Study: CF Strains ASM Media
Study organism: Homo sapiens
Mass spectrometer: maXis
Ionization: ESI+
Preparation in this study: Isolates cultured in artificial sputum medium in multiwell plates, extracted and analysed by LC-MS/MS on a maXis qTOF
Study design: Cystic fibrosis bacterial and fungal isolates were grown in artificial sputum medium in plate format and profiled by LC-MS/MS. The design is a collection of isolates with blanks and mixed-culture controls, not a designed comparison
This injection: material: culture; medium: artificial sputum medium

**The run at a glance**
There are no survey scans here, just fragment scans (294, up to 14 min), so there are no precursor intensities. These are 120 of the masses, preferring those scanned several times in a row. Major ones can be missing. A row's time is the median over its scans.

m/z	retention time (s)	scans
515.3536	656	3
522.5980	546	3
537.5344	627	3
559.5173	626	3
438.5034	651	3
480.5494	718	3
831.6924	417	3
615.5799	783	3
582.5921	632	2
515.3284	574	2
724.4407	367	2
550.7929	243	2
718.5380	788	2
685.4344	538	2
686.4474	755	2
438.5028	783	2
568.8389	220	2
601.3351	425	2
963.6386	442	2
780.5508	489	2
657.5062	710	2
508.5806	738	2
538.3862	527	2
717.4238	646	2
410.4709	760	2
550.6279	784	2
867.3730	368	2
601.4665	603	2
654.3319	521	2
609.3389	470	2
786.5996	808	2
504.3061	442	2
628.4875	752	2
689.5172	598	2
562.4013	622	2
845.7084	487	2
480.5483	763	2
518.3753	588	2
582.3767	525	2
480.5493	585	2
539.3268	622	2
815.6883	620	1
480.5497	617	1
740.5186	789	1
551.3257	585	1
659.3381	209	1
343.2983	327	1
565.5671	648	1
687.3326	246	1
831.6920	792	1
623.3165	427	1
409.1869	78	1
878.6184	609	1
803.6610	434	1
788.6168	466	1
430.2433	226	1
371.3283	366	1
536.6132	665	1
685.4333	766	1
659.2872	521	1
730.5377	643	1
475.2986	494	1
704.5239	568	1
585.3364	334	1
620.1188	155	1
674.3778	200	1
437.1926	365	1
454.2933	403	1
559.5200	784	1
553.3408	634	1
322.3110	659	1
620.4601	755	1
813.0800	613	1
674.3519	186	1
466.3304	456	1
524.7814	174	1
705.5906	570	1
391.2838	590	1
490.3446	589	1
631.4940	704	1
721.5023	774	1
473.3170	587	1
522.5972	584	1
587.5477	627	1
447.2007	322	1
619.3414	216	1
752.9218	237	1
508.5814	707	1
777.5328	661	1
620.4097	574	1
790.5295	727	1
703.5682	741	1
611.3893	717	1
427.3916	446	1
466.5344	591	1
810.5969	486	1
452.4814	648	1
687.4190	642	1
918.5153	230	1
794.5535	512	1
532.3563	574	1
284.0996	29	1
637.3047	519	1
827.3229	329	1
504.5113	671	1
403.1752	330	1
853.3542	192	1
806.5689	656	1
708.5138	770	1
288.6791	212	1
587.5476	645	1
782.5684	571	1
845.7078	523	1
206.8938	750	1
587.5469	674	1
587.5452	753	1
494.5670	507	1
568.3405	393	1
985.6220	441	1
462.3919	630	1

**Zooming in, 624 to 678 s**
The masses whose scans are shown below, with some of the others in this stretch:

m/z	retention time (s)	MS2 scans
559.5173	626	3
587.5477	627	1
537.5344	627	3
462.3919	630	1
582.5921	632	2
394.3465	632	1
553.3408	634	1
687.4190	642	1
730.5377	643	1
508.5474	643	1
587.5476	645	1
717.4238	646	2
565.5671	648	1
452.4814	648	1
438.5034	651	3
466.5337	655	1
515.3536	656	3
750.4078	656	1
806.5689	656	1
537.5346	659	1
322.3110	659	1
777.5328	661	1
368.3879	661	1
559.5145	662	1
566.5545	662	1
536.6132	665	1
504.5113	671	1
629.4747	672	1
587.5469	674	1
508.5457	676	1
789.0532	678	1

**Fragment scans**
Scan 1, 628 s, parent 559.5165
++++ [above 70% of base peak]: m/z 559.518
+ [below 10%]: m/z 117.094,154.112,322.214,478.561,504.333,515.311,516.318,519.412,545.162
Ion formula probably C34H68N2NaO2+. This ion alone may not settle the call.

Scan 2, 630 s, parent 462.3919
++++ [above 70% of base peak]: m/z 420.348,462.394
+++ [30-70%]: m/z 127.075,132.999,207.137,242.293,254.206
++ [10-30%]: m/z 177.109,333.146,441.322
Ion formula probably C27H53NNaO3+. This ion alone may not settle the call. Much of the strong signal is not assigned to this ion.

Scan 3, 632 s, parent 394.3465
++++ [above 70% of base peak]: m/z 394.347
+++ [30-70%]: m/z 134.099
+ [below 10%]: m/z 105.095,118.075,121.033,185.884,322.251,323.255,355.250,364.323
Likely formula C28H43N ([M+H]+, ion C28H44N+).

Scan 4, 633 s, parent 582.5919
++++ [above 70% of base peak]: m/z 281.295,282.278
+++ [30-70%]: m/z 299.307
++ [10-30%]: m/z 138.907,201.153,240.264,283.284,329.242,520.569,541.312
Ion formula probably C36H76N3O2+. This ion alone may not settle the call. (p = 0.88).
Peak assignments:
299.307 C18H39N2O+
282.278 C18H36NO+
281.295 C18H37N2+

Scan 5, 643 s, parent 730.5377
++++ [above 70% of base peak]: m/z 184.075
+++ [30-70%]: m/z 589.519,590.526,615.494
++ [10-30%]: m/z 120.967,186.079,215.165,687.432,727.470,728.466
Ion formula probably C40H77NO8P+. (p = 0.90). Class: Glycerophospholipids.
Peak assignments:
590.526 C34H73NO4P+ (loss of C6H4O4)
589.519 C38H69O4+ (loss of C2H8NO4P)
215.165 C12H23O3+
184.075 C12H10NO+
120.967 C2H2O4P+

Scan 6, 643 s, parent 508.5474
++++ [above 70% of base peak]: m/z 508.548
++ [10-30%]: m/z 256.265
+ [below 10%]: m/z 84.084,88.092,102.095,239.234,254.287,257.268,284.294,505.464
Likely formula C34H69NO ([M+H]+, ion C34H70NO+). (p = 0.74). Class: Fatty Acyls.
Structure candidates for C34H69NO [M+H]+, most likely first:
N-octadecylhexadecanamide, CCCCCCCCCCCCCCCCCCNC(=O)CCCCCCCCCCCCCCC (0.38)
N-hexadecyloctadecanamide, CCCCCCCCCCCCCCCCCC(=O)NCCCCCCCCCCCCCCCC (0.19)
none of these (0.43)
Peak assignments:
508.548 C34H70NO+ (precursor)
284.294 C18H38NO+
256.265 C16H34NO+

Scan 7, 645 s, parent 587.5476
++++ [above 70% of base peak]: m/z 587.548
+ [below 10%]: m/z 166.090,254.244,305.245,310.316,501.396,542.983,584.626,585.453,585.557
Composition C36H72N2NaO2+; not identified further. This ion alone may not settle the call.

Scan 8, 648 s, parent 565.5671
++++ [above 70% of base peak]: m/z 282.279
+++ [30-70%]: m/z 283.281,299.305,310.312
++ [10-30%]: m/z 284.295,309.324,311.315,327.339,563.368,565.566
Ion formula probably C36H73N2O2+. (p = 0.58).
Structure candidates for C36H72N2O2 [M+H]+, most likely first:
N-[2-(hexadecanoylamino)ethyl]octadecanamide, CCCCCCCCCCCCCCCCCC(=O)NCCNC(=O)CCCCCCCCCCCCCCC (0.19)
N-[4-(hexadecanoylamino)butyl]hexadecanamide, CCCCCCCCCCCCCCCC(=O)NCCCCNC(=O)CCCCCCCCCCCCCCC (0.08)
none of these (0.73)
Peak assignments:
565.566 C36H73N2O2+ (precursor)
327.339 C20H43N2O+
310.312 C20H40NO+
309.324 C20H41N2+
299.305 C18H39N2O+
284.295 C18H38NO+
282.279 C18H36NO+

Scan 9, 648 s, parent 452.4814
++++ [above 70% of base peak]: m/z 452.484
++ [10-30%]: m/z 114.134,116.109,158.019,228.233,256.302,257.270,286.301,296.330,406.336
Ion formula probably C30H62NO+. A better scan would help confirm this.

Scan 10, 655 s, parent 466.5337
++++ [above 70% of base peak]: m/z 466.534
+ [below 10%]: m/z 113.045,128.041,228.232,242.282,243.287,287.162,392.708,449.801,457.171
Ion formula probably C32H68N+.

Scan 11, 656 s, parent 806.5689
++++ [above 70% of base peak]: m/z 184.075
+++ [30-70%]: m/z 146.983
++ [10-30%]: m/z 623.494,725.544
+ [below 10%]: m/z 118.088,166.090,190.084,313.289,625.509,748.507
Likely formula C46H80NO8P ([M+H]+, ion C46H81NO8P+). (p = 0.81). Class: Glycerophospholipids.
Peak assignments:
725.544 C42H78O7P+ (loss of C4H3NO)
313.289 C23H37+
184.075 C12H10NO+
146.983 C4H4O4P+

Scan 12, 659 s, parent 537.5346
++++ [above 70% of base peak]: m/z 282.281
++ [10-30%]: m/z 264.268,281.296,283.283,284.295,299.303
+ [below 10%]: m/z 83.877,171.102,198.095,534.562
Ion formula probably C34H69N2O2+. (p = 0.53).
Structure candidates for C34H68N2O2 [M+H]+, most likely first:
N-[2-(hexadecanoylamino)ethyl]hexadecanamide, CCCCCCCCCCCCCCCC(=O)NCCNC(=O)CCCCCCCCCCCCCCC (0.20)
2-hexyl-N-[2-(2-hexyldecanoylamino)ethyl]decanamide, CCCCCCCCC(CCCCCC)C(=O)NCCNC(=O)C(CCCCCC)CCCCCCCC (0.03)
none of these (0.77)
Peak assignments:
284.295 C18H38NO+
282.281 C18H36NO+
281.296 C18H37N2+
264.268 C18H34N+

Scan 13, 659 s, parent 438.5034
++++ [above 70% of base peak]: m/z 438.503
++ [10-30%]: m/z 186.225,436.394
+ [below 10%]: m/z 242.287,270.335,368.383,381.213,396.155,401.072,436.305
Ion formula probably C30H64N+. A better scan would help confirm this.

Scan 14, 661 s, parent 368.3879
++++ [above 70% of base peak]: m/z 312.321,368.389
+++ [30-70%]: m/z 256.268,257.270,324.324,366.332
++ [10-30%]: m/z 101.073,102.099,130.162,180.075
Ion formula probably C24H50NO+. A better scan would help confirm this.

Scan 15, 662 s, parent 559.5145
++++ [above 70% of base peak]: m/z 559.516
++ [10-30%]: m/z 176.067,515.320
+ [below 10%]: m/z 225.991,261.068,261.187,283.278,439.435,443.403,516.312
Ion formula probably C34H68N2NaO2+. This ion alone may not settle the call.

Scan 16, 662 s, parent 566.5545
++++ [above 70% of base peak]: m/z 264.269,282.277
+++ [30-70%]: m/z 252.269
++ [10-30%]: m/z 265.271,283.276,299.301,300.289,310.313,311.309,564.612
A weak lead: Cer 36:1;O2, C36H71NO3, [M+H]+. (p = 0.54).
Peak assignments:
310.313 C20H40NO+
300.289 C18H38NO2+
282.277 C18H36NO+
264.269 C18H34N+
252.269 C17H34N+

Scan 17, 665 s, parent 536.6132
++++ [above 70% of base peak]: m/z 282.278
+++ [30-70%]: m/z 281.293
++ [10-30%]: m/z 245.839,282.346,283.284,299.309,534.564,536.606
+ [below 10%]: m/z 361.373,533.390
Ion formula probably C37H78N+. Much of the strong signal is not assigned to this ion.

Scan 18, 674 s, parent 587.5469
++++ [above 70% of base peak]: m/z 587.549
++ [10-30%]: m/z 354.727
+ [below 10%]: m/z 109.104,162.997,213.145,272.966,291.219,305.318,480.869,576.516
Ion formula probably C36H72N2NaO2+. This ion alone may not settle the call.

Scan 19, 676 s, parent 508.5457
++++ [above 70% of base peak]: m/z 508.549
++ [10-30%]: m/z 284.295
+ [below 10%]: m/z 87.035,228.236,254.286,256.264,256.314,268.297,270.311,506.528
Ion formula probably C34H70NO+.

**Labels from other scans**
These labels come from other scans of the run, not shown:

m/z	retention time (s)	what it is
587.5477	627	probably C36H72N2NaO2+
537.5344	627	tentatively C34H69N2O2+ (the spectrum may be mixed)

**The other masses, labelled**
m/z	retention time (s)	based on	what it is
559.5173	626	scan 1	tentatively C34H68N2NaO2+
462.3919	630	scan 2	tentatively C27H53NNaO3+ (the spectrum may be mixed)
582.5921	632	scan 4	tentatively C36H76N3O2+
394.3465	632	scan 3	probably C28H43N [M+H]+
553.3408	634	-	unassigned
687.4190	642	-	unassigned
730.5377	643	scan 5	tentatively C40H77NO8P+
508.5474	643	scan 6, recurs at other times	probably C34H69NO [M+H]+ (perhaps background, or a peak's tail)
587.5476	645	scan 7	probably C36H72N2NaO2+
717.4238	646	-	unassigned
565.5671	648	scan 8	tentatively C36H73N2O2+
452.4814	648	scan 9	tentatively C30H62NO+
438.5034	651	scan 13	tentatively C30H64N+
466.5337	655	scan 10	tentatively C32H68N+
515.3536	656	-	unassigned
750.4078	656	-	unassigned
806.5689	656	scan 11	probably C46H80NO8P [M+H]+
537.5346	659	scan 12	tentatively C34H69N2O2+
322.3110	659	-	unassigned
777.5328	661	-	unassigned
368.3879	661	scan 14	tentatively C24H50NO+
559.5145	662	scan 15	tentatively C34H68N2NaO2+
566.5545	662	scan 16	tentatively Cer 36:1;O2, C36H71NO3 [M+H]+
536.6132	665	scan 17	tentatively C37H78N+ (the spectrum may be mixed)
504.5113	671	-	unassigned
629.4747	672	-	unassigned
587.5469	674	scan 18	tentatively C36H72N2NaO2+
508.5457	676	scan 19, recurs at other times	tentatively C34H70NO+ (perhaps background, or a peak's tail)
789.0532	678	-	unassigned